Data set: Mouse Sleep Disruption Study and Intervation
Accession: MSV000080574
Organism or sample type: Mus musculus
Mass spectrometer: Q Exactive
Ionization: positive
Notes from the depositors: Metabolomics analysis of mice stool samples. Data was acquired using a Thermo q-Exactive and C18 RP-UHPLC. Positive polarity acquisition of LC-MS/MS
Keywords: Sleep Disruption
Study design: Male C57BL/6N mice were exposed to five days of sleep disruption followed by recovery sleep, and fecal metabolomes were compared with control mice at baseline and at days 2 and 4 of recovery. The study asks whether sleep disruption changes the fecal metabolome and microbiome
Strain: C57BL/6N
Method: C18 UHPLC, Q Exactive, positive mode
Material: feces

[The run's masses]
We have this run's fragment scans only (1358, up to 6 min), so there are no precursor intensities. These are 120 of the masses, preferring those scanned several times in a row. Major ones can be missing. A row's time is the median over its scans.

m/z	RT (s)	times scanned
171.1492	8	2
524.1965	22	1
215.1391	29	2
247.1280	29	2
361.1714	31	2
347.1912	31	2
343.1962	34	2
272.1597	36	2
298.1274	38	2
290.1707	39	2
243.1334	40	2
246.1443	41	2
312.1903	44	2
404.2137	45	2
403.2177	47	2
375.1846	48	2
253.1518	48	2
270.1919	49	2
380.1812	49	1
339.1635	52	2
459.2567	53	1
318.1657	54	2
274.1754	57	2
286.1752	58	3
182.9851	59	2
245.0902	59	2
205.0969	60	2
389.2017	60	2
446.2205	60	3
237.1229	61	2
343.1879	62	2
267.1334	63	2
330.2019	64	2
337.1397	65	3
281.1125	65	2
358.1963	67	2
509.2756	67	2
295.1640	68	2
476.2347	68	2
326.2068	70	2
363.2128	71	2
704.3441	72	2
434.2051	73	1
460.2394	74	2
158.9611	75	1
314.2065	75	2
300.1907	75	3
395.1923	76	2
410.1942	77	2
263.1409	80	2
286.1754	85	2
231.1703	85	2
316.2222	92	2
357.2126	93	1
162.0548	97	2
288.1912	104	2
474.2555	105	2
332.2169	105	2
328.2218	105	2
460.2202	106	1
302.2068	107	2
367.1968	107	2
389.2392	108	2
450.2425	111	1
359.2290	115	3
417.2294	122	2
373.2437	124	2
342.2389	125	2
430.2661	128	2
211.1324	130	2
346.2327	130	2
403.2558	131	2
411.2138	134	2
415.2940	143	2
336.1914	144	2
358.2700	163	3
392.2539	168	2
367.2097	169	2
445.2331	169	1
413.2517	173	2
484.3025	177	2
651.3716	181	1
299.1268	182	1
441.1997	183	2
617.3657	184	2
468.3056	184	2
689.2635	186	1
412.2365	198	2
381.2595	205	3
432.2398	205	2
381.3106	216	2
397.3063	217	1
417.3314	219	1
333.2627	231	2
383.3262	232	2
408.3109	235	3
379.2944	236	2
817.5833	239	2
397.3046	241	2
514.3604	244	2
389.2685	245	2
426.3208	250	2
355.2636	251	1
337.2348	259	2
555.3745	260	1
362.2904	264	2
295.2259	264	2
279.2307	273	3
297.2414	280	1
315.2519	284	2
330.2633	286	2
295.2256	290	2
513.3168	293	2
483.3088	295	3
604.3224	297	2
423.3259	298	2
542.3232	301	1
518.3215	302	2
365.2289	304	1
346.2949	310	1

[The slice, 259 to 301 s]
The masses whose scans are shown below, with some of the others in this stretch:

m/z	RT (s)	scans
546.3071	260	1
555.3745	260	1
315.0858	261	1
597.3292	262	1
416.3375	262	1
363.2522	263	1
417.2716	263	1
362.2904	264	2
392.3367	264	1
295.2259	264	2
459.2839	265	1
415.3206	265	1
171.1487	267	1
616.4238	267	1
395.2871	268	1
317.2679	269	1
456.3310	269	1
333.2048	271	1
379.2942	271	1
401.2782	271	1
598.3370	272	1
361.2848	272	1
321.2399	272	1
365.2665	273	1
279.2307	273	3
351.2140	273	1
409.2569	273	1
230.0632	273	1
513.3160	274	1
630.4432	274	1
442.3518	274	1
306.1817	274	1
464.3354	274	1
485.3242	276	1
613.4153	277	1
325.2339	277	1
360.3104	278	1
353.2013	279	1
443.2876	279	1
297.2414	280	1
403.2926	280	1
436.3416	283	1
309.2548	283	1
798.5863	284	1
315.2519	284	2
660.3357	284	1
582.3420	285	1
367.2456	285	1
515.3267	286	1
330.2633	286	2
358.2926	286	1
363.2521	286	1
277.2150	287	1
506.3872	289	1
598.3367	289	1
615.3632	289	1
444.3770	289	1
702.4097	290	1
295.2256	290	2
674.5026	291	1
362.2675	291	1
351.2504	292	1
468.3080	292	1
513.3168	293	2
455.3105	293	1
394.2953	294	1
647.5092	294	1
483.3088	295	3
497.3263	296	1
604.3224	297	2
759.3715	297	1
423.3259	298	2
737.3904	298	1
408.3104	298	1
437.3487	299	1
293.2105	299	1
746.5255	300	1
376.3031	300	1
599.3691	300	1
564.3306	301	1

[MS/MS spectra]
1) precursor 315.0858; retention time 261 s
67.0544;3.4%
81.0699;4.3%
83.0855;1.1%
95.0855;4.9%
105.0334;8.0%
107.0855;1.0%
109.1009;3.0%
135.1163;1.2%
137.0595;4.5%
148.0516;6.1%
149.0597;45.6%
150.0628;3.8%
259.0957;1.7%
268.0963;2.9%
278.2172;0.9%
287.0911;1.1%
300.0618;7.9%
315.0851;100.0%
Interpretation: Ion C17H15O6+, likely [M+H]+ of C17H14O6; structure open.
Ranked candidates for C17H14O6 [M+H]+: COc1ccc(C=C2Oc3c(ccc(O)c3O)C2=O)c(OC)c1, p=0.06; COc1ccc(C=C2Oc3cc(O)cc(O)c3C2=O)c(OC)c1, p=0.05; none of these, p=0.89
Assigned peaks: m/z 67.0544 C5H7+; m/z 81.0699 C6H9+; m/z 105.0334 C7H5O+; m/z 137.0595 C8H9O2+; m/z 148.0516 C9H8O2+•; m/z 149.0597 C9H9O2+; m/z 300.0618 C16H12O6+•; m/z 315.0851 precursor

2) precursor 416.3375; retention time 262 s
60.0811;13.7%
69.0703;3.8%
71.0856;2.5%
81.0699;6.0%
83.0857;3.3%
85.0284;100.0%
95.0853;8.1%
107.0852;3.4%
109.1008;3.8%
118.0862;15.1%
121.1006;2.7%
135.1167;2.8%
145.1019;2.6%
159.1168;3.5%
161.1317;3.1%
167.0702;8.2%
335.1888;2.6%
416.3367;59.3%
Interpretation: Fragments are those of a acylcarnitine. Mass fits CAR 16:0;O, C23H45NO5, as [M+H]+.
Assigned peaks: m/z 60.0811 C3H10N+; m/z 81.0699 C6H9+; m/z 85.0284 C4H5O2+; m/z 95.0853 C7H11+; m/z 118.0862 C5H12NO2+; m/z 167.0702 C9H11O3+; m/z 416.3367 precursor

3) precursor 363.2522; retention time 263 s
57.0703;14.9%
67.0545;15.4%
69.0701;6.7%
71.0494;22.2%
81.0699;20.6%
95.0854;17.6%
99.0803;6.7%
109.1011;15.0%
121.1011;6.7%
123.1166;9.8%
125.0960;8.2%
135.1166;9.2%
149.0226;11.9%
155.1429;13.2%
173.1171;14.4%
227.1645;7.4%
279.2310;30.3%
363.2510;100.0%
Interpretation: Tentative formulas, best first: C22H35O4+, score 0.82. Assuming C22H35O4+: assigned ions: 279.2310 C18H31O2+, 227.1645 C13H23O3+, 173.1171 C9H17O3+, 155.1429 C10H19O+, 149.0226 C8H5O3+, 135.1166 C10H15+, 125.0960 C8H13O+, 123.1166 C9H15+, 121.1011 C9H13+, 109.1011 C8H13+, 99.0803 C6H11O+, 95.0854 C7H11+, 81.0699 C6H9+, 71.0494 C4H7O+, 69.0701 C5H9+, 67.0545 C5H7+, 57.0703 C4H9+.

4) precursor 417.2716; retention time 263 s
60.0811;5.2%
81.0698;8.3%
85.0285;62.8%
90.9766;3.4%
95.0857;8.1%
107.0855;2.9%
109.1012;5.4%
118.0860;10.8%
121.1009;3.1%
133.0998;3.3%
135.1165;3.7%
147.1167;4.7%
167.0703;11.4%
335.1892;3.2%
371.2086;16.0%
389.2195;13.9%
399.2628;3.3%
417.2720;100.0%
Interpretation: Tentative composition C22H38N2NaO4+. This ion alone may not settle the call.
Assigned peaks: m/z 60.0811 C3H10N+; m/z 81.0698 C6H9+; m/z 85.0285 C4H5O2+; m/z 95.0857 C7H11+; m/z 107.0855 C8H11+; m/z 109.1012 C8H13+; m/z 118.0860 C5H12NO2+; m/z 121.1009 C9H13+; m/z 135.1165 C10H15+; m/z 147.1167 C11H15+; m/z 167.0703 C9H11O3+; m/z 399.2628 C22H36N2NaO3+ loss of H2O; m/z 417.2720 precursor

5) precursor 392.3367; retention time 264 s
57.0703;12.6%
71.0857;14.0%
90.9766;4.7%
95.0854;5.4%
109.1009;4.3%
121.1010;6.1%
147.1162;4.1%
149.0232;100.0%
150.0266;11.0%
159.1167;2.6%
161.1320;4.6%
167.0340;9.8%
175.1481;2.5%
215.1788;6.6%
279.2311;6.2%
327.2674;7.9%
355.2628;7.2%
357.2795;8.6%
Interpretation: By mass alone: 121.1010 C9H13+, 95.0854 C7H11+, 71.0857 C5H11+, 57.0703 C4H9+.

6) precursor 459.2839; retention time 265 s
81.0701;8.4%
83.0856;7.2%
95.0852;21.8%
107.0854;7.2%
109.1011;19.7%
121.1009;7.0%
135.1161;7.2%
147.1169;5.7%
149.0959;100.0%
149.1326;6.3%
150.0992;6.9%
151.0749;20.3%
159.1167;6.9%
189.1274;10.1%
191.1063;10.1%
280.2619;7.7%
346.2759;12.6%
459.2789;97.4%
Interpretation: By mass alone: 159.1167 C12H15+, 149.1326 C11H17+, 147.1169 C11H15+, 135.1161 C10H15+, 121.1009 C9H13+, 109.1011 C8H13+, 107.0854 C8H11+, 95.0852 C7H11+, 83.0856 C6H11+, 81.0701 C6H9+. Tentative formulas, best first: C26H39N2O5+, score 0.16.

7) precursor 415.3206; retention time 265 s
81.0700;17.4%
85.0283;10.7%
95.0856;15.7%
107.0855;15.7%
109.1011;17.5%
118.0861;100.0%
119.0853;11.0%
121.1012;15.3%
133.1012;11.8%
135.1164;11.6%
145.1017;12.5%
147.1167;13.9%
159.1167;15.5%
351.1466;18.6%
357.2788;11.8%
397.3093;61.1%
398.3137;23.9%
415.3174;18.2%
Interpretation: Ion C27H43O3+, likely [M+H-2H2O]+ of C27H46O5; structure open. Class: Steroids and steroid derivatives. This scan alone may not settle the call.
Ranked candidates: 1beta,3alpha,7alpha-trihydroxy-5beta-cholestan-26-oic acid, CC(CCCC(C)C1CCC2C3C(O)CC4CC(O)CC(O)C4(C)C3CCC12C)C(=O)O as [M+H-2H2O]+, p=0.07; delta7-Dafachronic acid, CC(CCCC(C)C1CCC2C3=CCC4CC(=O)CCC4(C)C3CCC21C)C(=O)O as [M+H]+, p=0.05; CC(CCCC(C)C1CC(O)C2C3C(O)CC4CC(O)CCC4(C)C3CCC12C)C(=O)O as [M+H-2H2O]+, p=0.04; none of these, p=0.84
Assigned peaks: m/z 81.0700 C6H9+; m/z 85.0283 C4H5O2+; m/z 95.0856 C7H11+; m/z 107.0855 C8H11+; m/z 109.1011 C8H13+; m/z 119.0853 C9H11+; m/z 121.1012 C9H13+; m/z 133.1012 C10H13+; m/z 135.1164 C10H15+; m/z 145.1017 C11H13+; m/z 147.1167 C11H15+; m/z 159.1167 C12H15+; m/z 357.2788 C24H37O2+ loss of C3H6O; m/z 397.3093 C27H41O2+ loss of H2O; m/z 415.3174 precursor

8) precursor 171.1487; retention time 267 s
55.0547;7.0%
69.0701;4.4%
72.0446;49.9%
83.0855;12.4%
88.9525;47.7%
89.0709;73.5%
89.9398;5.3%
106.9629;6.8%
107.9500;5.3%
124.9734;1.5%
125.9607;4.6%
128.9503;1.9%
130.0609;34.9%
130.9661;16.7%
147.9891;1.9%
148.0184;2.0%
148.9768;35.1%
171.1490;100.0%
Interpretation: Ion C9H19N2O+, likely [M+H]+ of C9H18N2O; structure open.
Ranked candidates for C9H18N2O [M+H]+: 3-Cyclohexyl-1,1-dimethylurea, CN(C)C(=O)NC1CCCCC1, p=0.31; 1-Cyclohexyl-3-ethylurea, CCNC(=O)NC1CCCCC1, p=0.04; none of these, p=0.65
Assigned peaks: m/z 55.0547 C4H7+; m/z 69.0701 C5H9+; m/z 72.0446 C3H6NO+ loss of C6H13N; m/z 83.0855 C6H11+ loss of C3H8N2O; m/z 89.0709 C3H9N2O+ loss of C6H10; m/z 171.1490 precursor

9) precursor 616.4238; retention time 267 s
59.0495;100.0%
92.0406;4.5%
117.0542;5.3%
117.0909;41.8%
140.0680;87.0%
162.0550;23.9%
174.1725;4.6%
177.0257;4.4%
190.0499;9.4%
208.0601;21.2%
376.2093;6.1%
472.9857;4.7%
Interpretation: Tentative composition C29H62NO12+. This scan alone may not settle the call.
Assigned peaks: m/z 59.0495 C3H7O+; m/z 117.0542 C5H9O3+; m/z 117.0909 C6H13O2+; m/z 162.0550 C9H8NO2+; m/z 190.0499 C10H8NO3+; m/z 208.0601 C10H10NO4+

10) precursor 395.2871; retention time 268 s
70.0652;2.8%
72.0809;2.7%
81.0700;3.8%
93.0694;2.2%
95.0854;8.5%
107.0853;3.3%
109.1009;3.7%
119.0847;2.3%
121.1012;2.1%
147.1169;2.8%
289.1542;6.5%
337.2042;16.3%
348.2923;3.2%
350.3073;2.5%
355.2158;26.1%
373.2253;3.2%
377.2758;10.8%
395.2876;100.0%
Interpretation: Tentative composition C22H39N2O4+. This scan alone may not settle the call.

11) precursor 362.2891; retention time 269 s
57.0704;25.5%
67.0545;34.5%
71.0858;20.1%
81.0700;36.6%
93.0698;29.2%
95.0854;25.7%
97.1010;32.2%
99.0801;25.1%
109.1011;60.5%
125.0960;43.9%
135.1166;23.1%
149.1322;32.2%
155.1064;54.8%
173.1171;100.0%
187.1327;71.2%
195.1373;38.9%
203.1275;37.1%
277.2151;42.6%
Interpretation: Ion C19H40NO5+, likely [M+NH4]+ of C19H36O5; structure open. Class: Fatty Acyls.
Assigned peaks: m/z 57.0704 C4H9+; m/z 67.0545 C5H7+; m/z 71.0858 C5H11+; m/z 81.0700 C6H9+; m/z 93.0698 C7H9+; m/z 95.0854 C7H11+; m/z 97.1010 C7H13+; m/z 99.0801 C6H11O+; m/z 109.1011 C8H13+; m/z 125.0960 C8H13O+; m/z 135.1166 C10H15+; m/z 149.1322 C11H17+; m/z 155.1064 C9H15O2+; m/z 173.1171 C9H17O3+; m/z 187.1327 C10H19O3+; m/z 195.1373 C12H19O2+; m/z 203.1275 C10H19O4+; m/z 277.2151 C18H29O2+

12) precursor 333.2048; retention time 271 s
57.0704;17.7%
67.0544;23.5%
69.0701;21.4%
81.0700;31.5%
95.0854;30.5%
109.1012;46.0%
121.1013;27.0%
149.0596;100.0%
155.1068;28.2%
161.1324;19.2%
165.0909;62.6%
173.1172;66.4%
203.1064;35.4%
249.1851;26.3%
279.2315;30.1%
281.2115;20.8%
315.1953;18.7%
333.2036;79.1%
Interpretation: Ion C20H29O4+, likely [M+H]+ of C20H28O4; structure open.
Assigned peaks: m/z 57.0704 C4H9+; m/z 67.0544 C5H7+; m/z 69.0701 C5H9+; m/z 81.0700 C6H9+; m/z 95.0854 C7H11+; m/z 109.1012 C8H13+; m/z 121.1013 C9H13+; m/z 149.0596 C9H9O2+; m/z 155.1068 C9H15O2+; m/z 161.1324 C12H17+; m/z 165.0909 C10H13O2+; m/z 173.1172 C9H17O3+; m/z 203.1064 C13H15O2+; m/z 249.1851 C16H25O2+ loss of C4H4O2; m/z 315.1953 C20H27O3+ loss of H2O; m/z 333.2036 precursor

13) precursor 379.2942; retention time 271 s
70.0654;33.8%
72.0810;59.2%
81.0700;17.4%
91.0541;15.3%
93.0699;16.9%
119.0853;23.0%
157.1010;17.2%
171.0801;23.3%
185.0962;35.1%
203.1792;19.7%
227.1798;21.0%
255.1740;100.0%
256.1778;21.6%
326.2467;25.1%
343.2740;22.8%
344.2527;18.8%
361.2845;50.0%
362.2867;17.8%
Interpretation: Ion C22H39N2O3+, likely [M+H]+ of C22H38N2O3; structure open.
Assigned peaks: m/z 70.0654 C4H8N+; m/z 72.0810 C4H10N+; m/z 81.0700 C6H9+; m/z 91.0541 C7H7+; m/z 93.0699 C7H9+; m/z 119.0853 C9H11+; m/z 157.1010 C12H13+; m/z 171.0801 C12H11O+; m/z 185.0962 C13H13O+; m/z 203.1792 C15H23+; m/z 326.2467 C22H32NO+ loss of 2 H2O + NH3; m/z 343.2740 C22H35N2O+ loss of 2 H2O; m/z 361.2845 C22H37N2O2+ loss of H2O

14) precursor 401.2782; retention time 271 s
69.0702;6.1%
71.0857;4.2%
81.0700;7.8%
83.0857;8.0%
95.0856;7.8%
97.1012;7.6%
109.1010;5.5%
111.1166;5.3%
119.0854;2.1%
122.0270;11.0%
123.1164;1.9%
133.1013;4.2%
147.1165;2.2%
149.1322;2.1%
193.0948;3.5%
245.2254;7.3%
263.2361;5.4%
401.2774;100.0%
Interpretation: Comes out with scan 13, and the two masses fit one molecule, C22H38N2O3, as [M+H]+ there and [M+Na]+ here. So this ion is probably C22H38N2NaO3+.
Assigned peaks: m/z 69.0702 C5H9+; m/z 71.0857 C5H11+; m/z 81.0700 C6H9+; m/z 83.0857 C6H11+; m/z 95.0856 C7H11+; m/z 97.1012 C7H13+; m/z 109.1010 C8H13+; m/z 111.1166 C8H15+; m/z 119.0854 C9H11+; m/z 123.1164 C9H15+; m/z 133.1013 C10H13+; m/z 147.1165 C11H15+; m/z 149.1322 C11H17+; m/z 193.0948 C8H14N2NaO2+; m/z 245.2254 C18H29+; m/z 401.2774 precursor

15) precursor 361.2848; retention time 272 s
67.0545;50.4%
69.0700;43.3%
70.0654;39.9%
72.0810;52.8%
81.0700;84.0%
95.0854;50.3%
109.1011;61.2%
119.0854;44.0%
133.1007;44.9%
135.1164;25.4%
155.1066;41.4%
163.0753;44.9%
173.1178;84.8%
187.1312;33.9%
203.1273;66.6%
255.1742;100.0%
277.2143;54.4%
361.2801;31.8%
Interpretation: Elutes with scan 13, and the two masses fit one molecule, C22H38N2O3, as [M+H]+ there and [M+H-H2O]+ here. Going by this scan only: By mass alone: 135.1164 C10H15+, 133.1007 C10H13+, 119.0854 C9H11+, 109.1011 C8H13+, 95.0854 C7H11+, 81.0700 C6H9+, 72.0810 C4H10N+, 70.0654 C4H8N+, 69.0700 C5H9+, 67.0545 C5H7+.

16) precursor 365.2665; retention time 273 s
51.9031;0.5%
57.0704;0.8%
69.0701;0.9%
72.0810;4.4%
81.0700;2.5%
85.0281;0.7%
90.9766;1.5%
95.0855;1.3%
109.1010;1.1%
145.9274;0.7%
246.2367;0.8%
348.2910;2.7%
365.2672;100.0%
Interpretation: Tentative composition C22H37O4+. This scan alone may not settle the call.

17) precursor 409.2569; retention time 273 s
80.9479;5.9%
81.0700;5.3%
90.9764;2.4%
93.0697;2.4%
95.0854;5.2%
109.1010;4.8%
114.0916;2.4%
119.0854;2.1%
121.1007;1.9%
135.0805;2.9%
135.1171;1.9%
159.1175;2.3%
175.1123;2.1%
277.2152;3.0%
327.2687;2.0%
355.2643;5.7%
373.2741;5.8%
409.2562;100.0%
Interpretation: Losses from the precursor: C5H8O4 to 277.2152. By mass alone: 159.1175 C12H15+, 135.1171 C10H15+, 121.1007 C9H13+, 119.0854 C9H11+, 114.0916 C6H12NO+, 109.1010 C8H13+, 95.0854 C7H11+, 93.0697 C7H9+, 81.0700 C6H9+.

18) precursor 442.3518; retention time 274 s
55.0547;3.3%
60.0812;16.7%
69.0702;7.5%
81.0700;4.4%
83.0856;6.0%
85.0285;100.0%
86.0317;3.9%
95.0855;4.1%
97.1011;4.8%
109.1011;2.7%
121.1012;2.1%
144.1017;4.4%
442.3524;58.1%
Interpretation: Level 3: CAR 18:1;O | C25H47NO5 | [M+H]+.
Assigned peaks: m/z 60.0812 C3H10N+; m/z 69.0702 C5H9+; m/z 81.0700 C6H9+; m/z 83.0856 C6H11+; m/z 85.0285 C4H5O2+; m/z 95.0855 C7H11+; m/z 97.1011 C7H13+; m/z 144.1017 C7H14NO2+; m/z 442.3524 precursor

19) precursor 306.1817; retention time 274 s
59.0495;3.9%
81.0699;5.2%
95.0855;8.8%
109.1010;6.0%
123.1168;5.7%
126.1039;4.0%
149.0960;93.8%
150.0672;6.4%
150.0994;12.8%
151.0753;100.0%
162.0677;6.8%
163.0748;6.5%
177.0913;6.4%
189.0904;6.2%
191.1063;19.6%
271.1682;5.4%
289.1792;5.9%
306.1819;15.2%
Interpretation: Tentative formulas, best first: C16H24N3O3+, score 0.71. The first would be C16H23N3O3 as [M+H]+. Assuming C16H24N3O3+: peaks explained: 191.1063 C12H15O2+, 189.0904 C12H13O2+, 177.0913 C11H13O2+, 163.0748 C10H11O2+, 151.0753 C9H11O2+, 149.0960 C10H13O+, 123.1168 C9H15+, 109.1010 C8H13+, 95.0855 C7H11+, 81.0699 C6H9+.

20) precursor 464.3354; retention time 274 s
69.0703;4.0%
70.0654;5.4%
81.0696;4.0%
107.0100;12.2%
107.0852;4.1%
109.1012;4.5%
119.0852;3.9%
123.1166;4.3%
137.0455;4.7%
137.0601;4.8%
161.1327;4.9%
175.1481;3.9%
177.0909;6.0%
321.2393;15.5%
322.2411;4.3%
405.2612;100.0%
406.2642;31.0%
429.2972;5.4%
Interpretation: Comes out with scan 18, and the two masses fit one molecule, C25H47NO5, as [M+H]+ there and [M+Na]+ here. So this ion is probably C25H47NNaO5+.
Assigned peaks: m/z 69.0703 C5H9+; m/z 70.0654 C4H8N+; m/z 107.0100 C4H4NaO2+; m/z 107.0852 C8H11+; m/z 109.1012 C8H13+; m/z 123.1166 C9H15+; m/z 137.0601 C8H9O2+; m/z 161.1327 C12H17+; m/z 177.0909 C11H13O2+; m/z 321.2393 C18H34NaO3+; m/z 405.2612 C22H38NaO5+ loss of C3H9N

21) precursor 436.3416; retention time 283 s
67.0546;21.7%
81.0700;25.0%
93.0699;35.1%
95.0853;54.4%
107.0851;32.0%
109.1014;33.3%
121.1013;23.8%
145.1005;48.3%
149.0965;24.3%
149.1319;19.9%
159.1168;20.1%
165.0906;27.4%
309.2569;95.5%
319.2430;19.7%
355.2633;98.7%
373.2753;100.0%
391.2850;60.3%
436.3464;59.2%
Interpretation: Ion C26H46NO4+, likely [M+NH4]+ of C26H42O4; structure open. Class: Steroids and steroid derivatives.
Ranked candidates for C26H42O4 [M+NH4]+: CCOC(=O)CCC(C)C1CCC2C3CCC4CC(O)CCC4(C)C3CC(=O)C12C (in silico), p=0.13; COC(=O)CCC(C)C1CCC2C3CCC4CC(OC)CCC4(C)C3CC(=O)C12C, p=0.06; none of these, p=0.81
Assigned peaks: m/z 67.0546 C5H7+; m/z 81.0700 C6H9+; m/z 93.0699 C7H9+; m/z 95.0853 C7H11+; m/z 107.0851 C8H11+; m/z 109.1014 C8H13+; m/z 121.1013 C9H13+; m/z 145.1005 C11H13+; m/z 149.0965 C10H13O+; m/z 149.1319 C11H17+; m/z 159.1168 C12H15+; m/z 165.0906 C10H13O2+; m/z 309.2569 C23H33+; m/z 319.2430 C24H31+; m/z 355.2633 C24H35O2+; m/z 373.2753 C24H37O3+; m/z 391.2850 C24H39O4+ loss of C2H7N; m/z 436.3464 precursor

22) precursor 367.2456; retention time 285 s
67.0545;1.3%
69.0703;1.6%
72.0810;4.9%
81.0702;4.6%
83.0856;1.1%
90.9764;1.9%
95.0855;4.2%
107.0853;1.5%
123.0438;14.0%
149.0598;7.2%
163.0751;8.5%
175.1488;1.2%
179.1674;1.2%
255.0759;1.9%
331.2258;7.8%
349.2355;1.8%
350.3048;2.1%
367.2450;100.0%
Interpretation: Tentative composition C19H36NaO5+. This ion alone may not settle the call.
Assigned peaks: m/z 67.0545 C5H7+; m/z 69.0703 C5H9+; m/z 81.0702 C6H9+; m/z 83.0856 C6H11+; m/z 95.0855 C7H11+; m/z 107.0853 C8H11+; m/z 123.0438 C7H7O2+; m/z 149.0598 C9H9O2+; m/z 163.0751 C10H11O2+; m/z 175.1488 C13H19+; m/z 349.2355 C19H34NaO4+ loss of H2O; m/z 367.2450 precursor

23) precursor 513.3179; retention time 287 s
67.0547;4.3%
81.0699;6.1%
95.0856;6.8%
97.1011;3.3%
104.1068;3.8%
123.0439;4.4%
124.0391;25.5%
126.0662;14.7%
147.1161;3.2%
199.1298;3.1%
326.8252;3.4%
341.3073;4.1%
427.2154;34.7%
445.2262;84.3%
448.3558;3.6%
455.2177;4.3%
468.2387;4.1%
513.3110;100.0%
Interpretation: By mass alone: 95.0856 C7H11+, 81.0699 C6H9+, 67.0547 C5H7+.

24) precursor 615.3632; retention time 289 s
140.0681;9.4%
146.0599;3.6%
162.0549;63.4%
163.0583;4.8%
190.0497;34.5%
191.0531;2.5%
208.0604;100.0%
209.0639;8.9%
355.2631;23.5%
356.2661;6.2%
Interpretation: Tentative composition C34H51N2O8+.
Assigned peaks: m/z 162.0549 C9H8NO2+; m/z 190.0497 C10H8NO3+; m/z 208.0604 C10H10NO4+; m/z 355.2631 C24H35O2+

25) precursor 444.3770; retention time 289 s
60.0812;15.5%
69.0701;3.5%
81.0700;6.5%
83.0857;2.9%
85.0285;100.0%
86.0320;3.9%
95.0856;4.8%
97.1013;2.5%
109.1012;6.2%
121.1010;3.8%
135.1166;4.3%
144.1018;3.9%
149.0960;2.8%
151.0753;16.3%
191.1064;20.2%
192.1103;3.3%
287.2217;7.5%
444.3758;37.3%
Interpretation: By mass alone: 109.1012 C8H13+, 85.0285 C4H5O2+, 81.0700 C6H9+, 60.0812 C3H10N+.

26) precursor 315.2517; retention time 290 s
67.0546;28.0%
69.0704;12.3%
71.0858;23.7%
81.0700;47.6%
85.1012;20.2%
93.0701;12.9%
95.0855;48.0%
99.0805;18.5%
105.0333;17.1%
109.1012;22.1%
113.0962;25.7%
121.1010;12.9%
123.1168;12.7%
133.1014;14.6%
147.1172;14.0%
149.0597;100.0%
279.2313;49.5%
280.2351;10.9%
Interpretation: Ion C18H35O4+, likely [M+H]+ of C18H34O4; structure open. Class: Fatty Acyls.
Assigned peaks: m/z 67.0546 C5H7+; m/z 69.0704 C5H9+; m/z 71.0858 C5H11+; m/z 81.0700 C6H9+; m/z 85.1012 C6H13+; m/z 93.0701 C7H9+; m/z 95.0855 C7H11+; m/z 99.0805 C6H11O+; m/z 105.0333 C7H5O+; m/z 109.1012 C8H13+; m/z 113.0962 C7H13O+; m/z 121.1010 C9H13+; m/z 123.1168 C9H15+; m/z 133.1014 C10H13+; m/z 147.1172 C11H15+; m/z 279.2313 C18H31O2+ loss of 2 H2O

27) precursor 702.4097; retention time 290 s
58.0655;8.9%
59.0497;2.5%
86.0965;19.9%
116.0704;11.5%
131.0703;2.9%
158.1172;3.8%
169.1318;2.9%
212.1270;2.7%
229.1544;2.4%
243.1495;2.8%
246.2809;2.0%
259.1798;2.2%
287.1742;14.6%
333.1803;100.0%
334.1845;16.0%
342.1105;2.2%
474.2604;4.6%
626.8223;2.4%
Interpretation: By mass alone: 116.0704 C5H10NO2+, 86.0965 C5H12N+, 58.0655 C3H8N+.

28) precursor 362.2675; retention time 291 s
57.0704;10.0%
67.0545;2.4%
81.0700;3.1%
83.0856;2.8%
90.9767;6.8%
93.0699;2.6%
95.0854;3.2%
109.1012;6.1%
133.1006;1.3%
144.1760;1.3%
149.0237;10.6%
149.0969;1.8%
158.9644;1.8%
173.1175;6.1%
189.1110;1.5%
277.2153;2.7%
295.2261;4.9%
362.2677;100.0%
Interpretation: Ion C20H37NNaO3+, likely [M+Na]+ of C20H37NO3; structure open.
Assigned peaks: m/z 57.0704 C4H9+; m/z 67.0545 C5H7+; m/z 81.0700 C6H9+; m/z 83.0856 C6H11+; m/z 93.0699 C7H9+; m/z 95.0854 C7H11+; m/z 109.1012 C8H13+; m/z 133.1006 C10H13+; m/z 149.0969 C10H13O+; m/z 173.1175 C9H17O3+; m/z 295.2261 C18H31O3+ loss of C2H6NNa; m/z 362.2677 precursor

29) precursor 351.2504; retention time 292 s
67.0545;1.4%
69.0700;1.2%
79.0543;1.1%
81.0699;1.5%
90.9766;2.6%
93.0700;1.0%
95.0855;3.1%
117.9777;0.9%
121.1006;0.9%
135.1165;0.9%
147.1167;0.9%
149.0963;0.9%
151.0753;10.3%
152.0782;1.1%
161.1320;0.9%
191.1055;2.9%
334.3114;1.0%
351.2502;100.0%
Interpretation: Tentative composition C21H35O4+. This scan alone may not settle the call.
Assigned peaks: m/z 67.0545 C5H7+; m/z 69.0700 C5H9+; m/z 79.0543 C6H7+; m/z 81.0699 C6H9+; m/z 93.0700 C7H9+; m/z 95.0855 C7H11+; m/z 121.1006 C9H13+; m/z 135.1165 C10H15+; m/z 147.1167 C11H15+; m/z 149.0963 C10H13O+; m/z 151.0753 C9H11O2+; m/z 161.1320 C12H17+; m/z 191.1055 C12H15O2+; m/z 351.2502 precursor

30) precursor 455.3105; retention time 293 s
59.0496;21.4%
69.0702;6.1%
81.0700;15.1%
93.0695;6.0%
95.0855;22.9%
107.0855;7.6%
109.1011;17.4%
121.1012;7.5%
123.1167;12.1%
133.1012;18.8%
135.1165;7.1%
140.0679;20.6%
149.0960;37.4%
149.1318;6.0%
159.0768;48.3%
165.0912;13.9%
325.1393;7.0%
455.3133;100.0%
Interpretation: By mass alone: 149.1318 C11H17+, 135.1165 C10H15+, 133.1012 C10H13+, 123.1167 C9H15+, 121.1012 C9H13+, 109.1011 C8H13+, 107.0855 C8H11+, 95.0855 C7H11+, 93.0695 C7H9+, 81.0700 C6H9+, 69.0702 C5H9+, 59.0496 C3H7O+. Tentative formulas, best first: C24H43N2O6+, score 0.25.

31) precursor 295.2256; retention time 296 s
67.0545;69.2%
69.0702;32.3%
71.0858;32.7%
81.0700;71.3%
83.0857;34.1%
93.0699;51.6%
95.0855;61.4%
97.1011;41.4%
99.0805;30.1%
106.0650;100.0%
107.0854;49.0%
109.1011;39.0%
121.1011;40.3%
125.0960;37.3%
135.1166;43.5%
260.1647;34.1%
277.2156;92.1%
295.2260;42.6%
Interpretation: Composition C18H31O3+; not identified further.
Assigned peaks: m/z 67.0545 C5H7+; m/z 69.0702 C5H9+; m/z 71.0858 C5H11+; m/z 81.0700 C6H9+; m/z 83.0857 C6H11+; m/z 93.0699 C7H9+; m/z 95.0855 C7H11+; m/z 97.1011 C7H13+; m/z 99.0805 C6H11O+; m/z 107.0854 C8H11+; m/z 109.1011 C8H13+; m/z 121.1011 C9H13+; m/z 125.0960 C8H13O+; m/z 135.1166 C10H15+; m/z 277.2156 C18H29O2+ loss of H2O; m/z 295.2260 precursor

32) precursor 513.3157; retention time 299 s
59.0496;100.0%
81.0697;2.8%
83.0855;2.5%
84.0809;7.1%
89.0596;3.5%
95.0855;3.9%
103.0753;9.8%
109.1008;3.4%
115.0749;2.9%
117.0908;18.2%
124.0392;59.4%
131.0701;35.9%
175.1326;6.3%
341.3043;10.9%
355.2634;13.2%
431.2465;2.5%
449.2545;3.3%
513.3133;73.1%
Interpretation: By mass alone: 84.0809 C5H10N+, 59.0496 C3H7O+.

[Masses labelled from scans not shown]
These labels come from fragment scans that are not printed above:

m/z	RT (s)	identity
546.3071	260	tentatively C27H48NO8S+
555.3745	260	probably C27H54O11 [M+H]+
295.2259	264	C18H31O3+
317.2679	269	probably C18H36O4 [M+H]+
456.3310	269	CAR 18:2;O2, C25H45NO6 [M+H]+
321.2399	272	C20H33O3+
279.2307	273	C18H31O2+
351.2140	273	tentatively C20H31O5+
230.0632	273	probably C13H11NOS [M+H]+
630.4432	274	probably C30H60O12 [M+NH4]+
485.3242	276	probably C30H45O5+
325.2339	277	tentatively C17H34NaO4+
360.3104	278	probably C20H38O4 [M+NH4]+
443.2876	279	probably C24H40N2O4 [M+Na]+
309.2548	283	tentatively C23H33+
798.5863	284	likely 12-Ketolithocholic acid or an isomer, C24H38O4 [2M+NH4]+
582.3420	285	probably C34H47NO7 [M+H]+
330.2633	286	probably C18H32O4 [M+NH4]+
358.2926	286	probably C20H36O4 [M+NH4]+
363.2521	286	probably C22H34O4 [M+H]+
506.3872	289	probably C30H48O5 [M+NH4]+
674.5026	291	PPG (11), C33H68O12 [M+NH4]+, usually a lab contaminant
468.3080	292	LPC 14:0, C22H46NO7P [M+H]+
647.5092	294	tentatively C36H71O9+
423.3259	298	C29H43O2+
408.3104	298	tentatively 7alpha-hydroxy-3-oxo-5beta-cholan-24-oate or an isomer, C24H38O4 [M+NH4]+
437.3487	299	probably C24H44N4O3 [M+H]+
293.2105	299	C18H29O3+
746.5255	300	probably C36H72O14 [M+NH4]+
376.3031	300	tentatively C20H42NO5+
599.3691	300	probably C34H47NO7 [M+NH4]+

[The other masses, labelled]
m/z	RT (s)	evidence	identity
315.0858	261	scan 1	probably C17H14O6 [M+H]+
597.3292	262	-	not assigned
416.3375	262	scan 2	CAR 16:0;O, C23H45NO5 [M+H]+
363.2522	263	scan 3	not assigned
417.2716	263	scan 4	tentatively C22H38N2NaO4+
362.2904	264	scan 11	probably C19H36O5 [M+NH4]+
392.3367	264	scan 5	not assigned
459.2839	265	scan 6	not assigned
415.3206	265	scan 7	probably C27H46O5 [M+H-2H2O]+
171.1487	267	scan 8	probably C9H18N2O [M+H]+
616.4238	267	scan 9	tentatively C29H62NO12+
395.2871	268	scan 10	tentatively C22H39N2O4+
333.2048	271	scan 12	probably C20H28O4 [M+H]+
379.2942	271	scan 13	probably C22H38N2O3 [M+H]+
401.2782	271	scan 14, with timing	probably [M+Na]+ of the molecule that gives 379.2942 (C22H38N2O3)
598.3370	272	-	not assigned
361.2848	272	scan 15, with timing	probably [M+H-H2O]+ of the molecule that gives 379.2942 (C22H38N2O3)
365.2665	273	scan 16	tentatively C22H37O4+
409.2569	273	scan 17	not assigned
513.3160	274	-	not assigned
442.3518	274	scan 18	CAR 18:1;O, C25H47NO5 [M+H]+
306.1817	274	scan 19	not assigned
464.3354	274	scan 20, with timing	probably [M+Na]+ of the molecule that gives 442.3518 (CAR 18:1;O)
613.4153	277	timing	probably [M+H]+ of the molecule that gives 630.4432 (C30H60O12)
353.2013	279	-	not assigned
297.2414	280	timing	probably [M+H-H2O]+ of the molecule that gives 315.2519 (C18H34O4)
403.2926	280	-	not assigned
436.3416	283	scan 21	probably C26H42O4 [M+NH4]+
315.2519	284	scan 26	probably C18H34O4 [M+H]+
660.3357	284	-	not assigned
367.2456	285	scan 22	tentatively C19H36NaO5+
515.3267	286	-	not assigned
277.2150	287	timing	probably [M+H-2H2O]+ of the molecule that gives 330.2633 (C18H32O4)
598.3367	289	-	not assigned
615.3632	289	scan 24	tentatively C34H51N2O8+
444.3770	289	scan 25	not assigned
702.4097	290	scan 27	not assigned
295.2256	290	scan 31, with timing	probably [M+H-H2O]+ of the molecule that gives 330.2633 (C18H32O4)
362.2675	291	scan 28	probably C20H37NO3 [M+Na]+
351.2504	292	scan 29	tentatively C21H35O4+
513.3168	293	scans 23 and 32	not assigned
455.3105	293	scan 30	not assigned
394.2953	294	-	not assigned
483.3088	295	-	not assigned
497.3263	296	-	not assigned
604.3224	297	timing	probably [M+Na]+ of the molecule that gives 599.3691 (C34H47NO7)
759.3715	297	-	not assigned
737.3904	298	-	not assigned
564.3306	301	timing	probably [M+H-H2O]+ of the molecule that gives 599.3691 (C34H47NO7)

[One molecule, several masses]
- At 271 s, 3 masses probably come from one molecule, C22H38N2O3: 379.2942 [M+H]+, 401.2782 [M+Na]+ and 361.2848 [M+H-H2O]+.
- At 274 s, 2 masses probably come from one molecule, C30H60O12: 630.4432 [M+NH4]+ and 613.4153 [M+H]+.
- At 274 s, 2 masses probably come from one molecule, CAR 18:1;O (C25H47NO5): 442.3518 [M+H]+ and 464.3354 [M+Na]+.
- At 284 s, 2 masses probably come from one molecule, C18H34O4: 315.2519 [M+H]+ and 297.2414 [M+H-H2O]+.
- At 286 s, 3 masses probably come from one molecule, C18H32O4: 330.2633 [M+NH4]+, 295.2256 [M+H-H2O]+ and 277.2150 [M+H-2H2O]+.
- At 300 s, 3 masses probably come from one molecule, C34H47NO7: 599.3691 [M+NH4]+, 604.3224 [M+Na]+ and 564.3306 [M+H-H2O]+.